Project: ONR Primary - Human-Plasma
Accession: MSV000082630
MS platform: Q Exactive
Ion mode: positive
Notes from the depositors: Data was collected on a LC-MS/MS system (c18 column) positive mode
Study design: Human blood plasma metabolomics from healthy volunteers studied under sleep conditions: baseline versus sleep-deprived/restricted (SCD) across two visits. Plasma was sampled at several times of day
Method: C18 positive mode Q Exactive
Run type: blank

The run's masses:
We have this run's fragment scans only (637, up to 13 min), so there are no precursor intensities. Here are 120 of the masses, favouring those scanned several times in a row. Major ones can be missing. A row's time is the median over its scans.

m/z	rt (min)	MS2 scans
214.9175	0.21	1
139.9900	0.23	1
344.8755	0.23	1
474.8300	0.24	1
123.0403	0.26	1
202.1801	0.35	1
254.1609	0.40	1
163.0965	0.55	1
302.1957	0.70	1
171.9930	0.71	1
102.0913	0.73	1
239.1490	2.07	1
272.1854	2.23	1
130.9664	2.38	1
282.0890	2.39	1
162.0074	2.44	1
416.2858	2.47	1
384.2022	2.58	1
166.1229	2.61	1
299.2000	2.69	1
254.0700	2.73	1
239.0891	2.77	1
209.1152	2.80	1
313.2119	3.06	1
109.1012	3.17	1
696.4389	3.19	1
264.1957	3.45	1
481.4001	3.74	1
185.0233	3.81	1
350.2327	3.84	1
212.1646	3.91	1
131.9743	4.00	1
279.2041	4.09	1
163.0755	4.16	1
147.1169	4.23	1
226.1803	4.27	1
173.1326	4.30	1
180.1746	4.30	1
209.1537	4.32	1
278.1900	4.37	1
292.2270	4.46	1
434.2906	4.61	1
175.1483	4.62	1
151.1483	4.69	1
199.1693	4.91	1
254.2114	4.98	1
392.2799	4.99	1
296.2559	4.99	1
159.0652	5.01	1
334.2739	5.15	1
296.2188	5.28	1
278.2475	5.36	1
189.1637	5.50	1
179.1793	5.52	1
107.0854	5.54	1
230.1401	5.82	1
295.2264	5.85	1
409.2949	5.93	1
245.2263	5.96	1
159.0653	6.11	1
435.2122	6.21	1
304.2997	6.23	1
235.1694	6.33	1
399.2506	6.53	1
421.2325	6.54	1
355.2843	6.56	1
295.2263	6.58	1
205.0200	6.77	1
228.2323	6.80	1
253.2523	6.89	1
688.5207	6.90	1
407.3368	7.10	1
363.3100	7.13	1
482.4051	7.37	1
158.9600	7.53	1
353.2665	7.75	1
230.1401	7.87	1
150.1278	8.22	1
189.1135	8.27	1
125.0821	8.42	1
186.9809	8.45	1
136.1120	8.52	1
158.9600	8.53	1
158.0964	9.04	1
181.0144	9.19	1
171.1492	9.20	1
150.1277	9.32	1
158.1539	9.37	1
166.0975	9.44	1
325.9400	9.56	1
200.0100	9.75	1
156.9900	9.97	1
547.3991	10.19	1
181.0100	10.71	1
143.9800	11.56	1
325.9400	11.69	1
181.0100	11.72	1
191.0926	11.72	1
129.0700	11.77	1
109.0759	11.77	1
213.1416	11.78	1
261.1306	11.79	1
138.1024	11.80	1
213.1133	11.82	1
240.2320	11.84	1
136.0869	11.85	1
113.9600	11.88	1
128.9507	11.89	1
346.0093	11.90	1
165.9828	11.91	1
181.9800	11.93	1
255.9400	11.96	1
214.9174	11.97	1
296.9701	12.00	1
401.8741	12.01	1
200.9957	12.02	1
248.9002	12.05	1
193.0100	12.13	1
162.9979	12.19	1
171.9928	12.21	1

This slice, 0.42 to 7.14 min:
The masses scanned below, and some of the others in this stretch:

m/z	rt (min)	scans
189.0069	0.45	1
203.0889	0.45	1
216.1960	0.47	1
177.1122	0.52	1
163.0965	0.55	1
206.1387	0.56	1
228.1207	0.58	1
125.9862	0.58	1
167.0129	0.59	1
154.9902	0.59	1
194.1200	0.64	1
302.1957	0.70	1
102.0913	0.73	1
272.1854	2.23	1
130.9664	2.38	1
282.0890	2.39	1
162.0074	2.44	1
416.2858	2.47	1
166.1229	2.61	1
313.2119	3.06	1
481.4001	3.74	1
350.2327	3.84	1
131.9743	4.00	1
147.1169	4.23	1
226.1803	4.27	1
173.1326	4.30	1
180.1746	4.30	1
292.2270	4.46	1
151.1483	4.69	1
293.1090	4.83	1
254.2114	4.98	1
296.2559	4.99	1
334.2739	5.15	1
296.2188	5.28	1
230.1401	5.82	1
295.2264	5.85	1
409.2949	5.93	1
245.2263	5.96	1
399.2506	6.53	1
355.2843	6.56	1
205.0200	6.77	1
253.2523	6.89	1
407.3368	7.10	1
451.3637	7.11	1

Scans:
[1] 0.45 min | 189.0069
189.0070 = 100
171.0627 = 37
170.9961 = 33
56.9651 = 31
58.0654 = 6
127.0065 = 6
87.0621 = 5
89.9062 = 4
Precursor loses H2O to 170.9961, C5H8O4 to 56.9651. Formula: undetermined. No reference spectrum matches.

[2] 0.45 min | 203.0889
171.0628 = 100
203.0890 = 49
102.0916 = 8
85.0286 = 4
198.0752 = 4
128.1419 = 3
Best ion formula, uncertain: C7H16NaO5+.
Annotated peaks:
  85.0286: C4H5O2+
  171.0628: C6H12NaO4+ loss of CH4O
  203.0890: C7H16NaO5+ precursor

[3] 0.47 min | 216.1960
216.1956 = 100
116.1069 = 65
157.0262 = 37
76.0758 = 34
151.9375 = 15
Ion C12H26NO2+, likely [M+H]+ of C12H25NO2; structure open.
Possible structures for C12H25NO2 [M+H]+ (probability):
  1-(2-hydroxypropyl)-2,2,6,6-tetramethylpiperidin-4-ol, CC(O)CN1C(C)(C)CC(O)CC1(C)C: 46%
  1-(2-methoxyethyl)-2,2,6,6-tetramethylpiperidin-4-ol, COCCN1C(C)(C)CC(O)CC1(C)C: 4%
  1-(3-hydroxypropyl)-2,2,6,6-tetramethylpiperidin-4-ol, CC1(C)CC(O)CC(C)(C)N1CCCO (in silico): 4%
  2,2,6,6-tetramethyl-1-propan-2-yloxypiperidin-4-ol, CC(C)ON1C(C)(C)CC(O)CC1(C)C: 3%
  other: 43%
Annotated peaks:
  76.0758: C3H10NO+ loss of C9H16O
  116.1069: C6H14NO+ loss of C6H12O
  216.1956: C12H26NO2+ precursor

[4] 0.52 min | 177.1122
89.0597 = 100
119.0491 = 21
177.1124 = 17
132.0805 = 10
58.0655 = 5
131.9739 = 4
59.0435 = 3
Ion formula C8H17O4+; adduct and structure open.
Annotated peaks:
  89.0597: C4H9O2+ loss of C4H8O2
  177.1124: C8H17O4+ precursor

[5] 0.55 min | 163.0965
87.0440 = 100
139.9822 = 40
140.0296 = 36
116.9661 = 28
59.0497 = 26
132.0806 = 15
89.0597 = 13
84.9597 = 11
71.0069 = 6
Ion C7H15O4+, likely [M+H]+ of C7H14O4; structure open.
Annotated peaks:
  59.0497: C3H7O+ loss of C4H8O3
  87.0440: C4H7O2+ loss of C3H8O2
  89.0597: C4H9O2+ loss of C3H6O2

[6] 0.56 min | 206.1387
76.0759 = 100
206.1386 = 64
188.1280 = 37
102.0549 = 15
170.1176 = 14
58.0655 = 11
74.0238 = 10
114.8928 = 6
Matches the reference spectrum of Dexpanthenol. Formula C9H19NO4, ion [M+H]+, structure CC(C)(CO)C(O)C(=O)NCCCO. (Lipids and lipid-like molecules / Fatty Acyls).
Annotated peaks:
  58.0655: C3H8N+ loss of C6H12O4
  74.0238: C2H4NO2+ loss of C7H16O2
  76.0759: C3H10NO+ loss of C6H10O3
  102.0549: C4H8NO2+ (*C(=O)NCCCO)
  170.1176: C9H16NO2+ loss of 2 H2O
  188.1280: C9H18NO3+ loss of H2O
  206.1386: C9H20NO4+ precursor

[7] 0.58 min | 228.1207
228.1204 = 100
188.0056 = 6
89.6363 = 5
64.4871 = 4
Appears at about the same time as scan 6, and the two masses fit one molecule, C9H19NO4, as [M+H]+ there and [M+Na]+ here. So this ion is probably C9H19NNaO4+.

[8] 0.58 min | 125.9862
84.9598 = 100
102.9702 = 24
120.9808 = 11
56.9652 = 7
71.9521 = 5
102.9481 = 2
Probably not a sample metabolite as such: calcium adduct ion, CaC3H4NO2+.

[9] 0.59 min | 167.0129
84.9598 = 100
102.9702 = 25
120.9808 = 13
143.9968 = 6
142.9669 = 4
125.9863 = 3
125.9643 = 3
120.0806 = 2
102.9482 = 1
Reads as inorganic or metal-containing ion.

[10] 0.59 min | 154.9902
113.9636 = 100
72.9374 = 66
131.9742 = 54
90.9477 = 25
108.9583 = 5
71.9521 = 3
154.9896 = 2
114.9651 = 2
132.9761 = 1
Reads as inorganic or metal-containing ion.

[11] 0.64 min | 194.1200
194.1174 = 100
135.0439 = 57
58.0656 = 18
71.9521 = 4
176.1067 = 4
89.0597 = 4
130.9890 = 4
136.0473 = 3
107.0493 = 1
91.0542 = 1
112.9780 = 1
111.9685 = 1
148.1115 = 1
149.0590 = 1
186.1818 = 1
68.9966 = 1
Ion C11H16NO2+, likely [M+H]+ of C11H15NO2; structure open.
Possible structures for C11H15NO2 [M+H]+ (probability):
  Butyl 4-aminobenzoate, CCCCOC(=O)c1ccc(N)cc1: 20%
  pentyl pyridine-4-carboxylate, CCCCCOC(=O)c1ccncc1: 4%
  other: 76%
Annotated peaks:
  58.0656: C3H8N+ loss of C8H8O2
  135.0439: C8H7O2+ loss of C3H9N
  176.1067: C11H14NO+ loss of H2O
  194.1174: C11H16NO2+ precursor

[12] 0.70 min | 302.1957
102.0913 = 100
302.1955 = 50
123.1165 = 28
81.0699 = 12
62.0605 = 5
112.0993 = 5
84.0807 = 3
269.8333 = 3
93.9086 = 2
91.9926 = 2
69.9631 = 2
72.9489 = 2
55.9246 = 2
[M+H]+ of C15H27NO5; best candidate, uncertain: CC1(C)CC(OC(=O)CCC(=O)O)CC(C)(C)N1CCO.
Possible structures for C15H27NO5 [M+H]+ (probability):
  CC1(C)CC(OC(=O)CCC(=O)O)CC(C)(C)N1CCO: 64%
  CC1(C)CC(O)CC(C)(C)N1CCOC(=O)CCC(=O)O: 5%
  CCON1C(C)(C)CC(OC(=O)CCC(=O)O)CC1(C)C: 4%
  CC(O)N1C(C)(C)CC(OC(=O)CCC(=O)O)CC1(C)C: 3%
  other: 24%
Annotated peaks:
  62.0605: C2H8NO+
  81.0699: C6H9+
  102.0913: C5H12NO+
  123.1165: C9H15+ loss of C6H13NO5
  302.1955: C15H28NO5+ precursor

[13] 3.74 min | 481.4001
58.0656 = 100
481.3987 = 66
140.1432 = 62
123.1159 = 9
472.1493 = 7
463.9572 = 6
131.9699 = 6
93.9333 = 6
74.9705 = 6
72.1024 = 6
Low-mass fragments fit 140.1432 C9H18N+, 58.0656 C3H8N+. Candidate ion formulas, none certain: C28H53N2O4+ 0.38. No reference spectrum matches.

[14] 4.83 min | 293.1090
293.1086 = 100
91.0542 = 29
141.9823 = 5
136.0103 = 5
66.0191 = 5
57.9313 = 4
[M+H]+ of C19H17OP, probably Benzyldiphenylphosphine oxide, O=P(Cc1ccccc1)(c1ccccc1)c1ccccc1.

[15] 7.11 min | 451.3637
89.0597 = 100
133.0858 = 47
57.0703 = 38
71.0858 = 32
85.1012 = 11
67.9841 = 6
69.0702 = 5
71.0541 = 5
[M+H]+ of C24H50O7; a weak lead is Hexaethylene glycol monododecyl ether, CCCCCCCCCCCCOCCOCCOCCOCCOCCOCCO or something close to it. Likely class: Organooxygen compounds.
Annotated peaks:
  57.0703: C4H9+
  69.0702: C5H9+
  71.0858: C5H11+
  85.1012: C6H13+

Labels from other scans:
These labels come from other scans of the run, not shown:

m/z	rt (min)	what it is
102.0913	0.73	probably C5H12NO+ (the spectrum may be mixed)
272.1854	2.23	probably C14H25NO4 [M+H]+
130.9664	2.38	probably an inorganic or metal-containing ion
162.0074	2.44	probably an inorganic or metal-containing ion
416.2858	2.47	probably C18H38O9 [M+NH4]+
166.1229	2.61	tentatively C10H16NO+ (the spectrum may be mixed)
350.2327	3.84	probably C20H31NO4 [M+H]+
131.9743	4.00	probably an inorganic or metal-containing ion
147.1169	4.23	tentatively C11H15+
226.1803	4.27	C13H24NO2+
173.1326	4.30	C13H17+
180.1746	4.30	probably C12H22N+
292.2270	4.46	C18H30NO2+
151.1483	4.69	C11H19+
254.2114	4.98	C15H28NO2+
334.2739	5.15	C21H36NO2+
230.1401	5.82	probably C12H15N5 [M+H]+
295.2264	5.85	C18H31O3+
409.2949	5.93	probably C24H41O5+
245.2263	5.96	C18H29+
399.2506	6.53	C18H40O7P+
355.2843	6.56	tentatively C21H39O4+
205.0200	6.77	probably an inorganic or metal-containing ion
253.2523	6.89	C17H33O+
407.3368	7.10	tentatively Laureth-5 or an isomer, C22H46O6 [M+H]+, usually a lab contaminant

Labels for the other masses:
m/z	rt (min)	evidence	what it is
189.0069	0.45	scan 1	unlabelled
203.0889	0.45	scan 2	tentatively C7H16NaO5+
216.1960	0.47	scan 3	probably C12H25NO2 [M+H]+
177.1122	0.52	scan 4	C8H17O4+
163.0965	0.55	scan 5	probably C7H14O4 [M+H]+
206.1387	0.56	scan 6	putatively Dexpanthenol, C9H19NO4 [M+H]+
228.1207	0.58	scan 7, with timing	probably [M+Na]+ of the molecule that gives 206.1387 (putatively Dexpanthenol)
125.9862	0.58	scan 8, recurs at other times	probably a calcium adduct ion (perhaps background, or a peak's tail)
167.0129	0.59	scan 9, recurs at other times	probably an inorganic or metal-containing ion (perhaps background, or a peak's tail)
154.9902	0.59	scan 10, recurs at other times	probably an inorganic or metal-containing ion (perhaps background, or a peak's tail)
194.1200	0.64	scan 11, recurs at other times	probably C11H15NO2 [M+H]+ (perhaps background, or a peak's tail)
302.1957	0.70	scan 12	tentatively CC1(C)CC(OC(=O)CCC(=O)O)CC(C)(C)N1CCO, C15H27NO5 [M+H]+, usually a lab contaminant
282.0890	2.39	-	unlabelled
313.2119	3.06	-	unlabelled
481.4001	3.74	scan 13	unlabelled
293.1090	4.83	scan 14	likely Benzyldiphenylphosphine oxide, C19H17OP [M+H]+, usually a lab contaminant
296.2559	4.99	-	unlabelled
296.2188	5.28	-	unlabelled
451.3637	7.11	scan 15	tentatively Hexaethylene glycol monododecyl ether or an isomer, C24H50O7 [M+H]+, usually a lab contaminant

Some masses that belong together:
- At 0.56 min, 2 masses probably come from one molecule, putatively Dexpanthenol (C9H19NO4): 206.1387 [M+H]+ and 228.1207 [M+Na]+.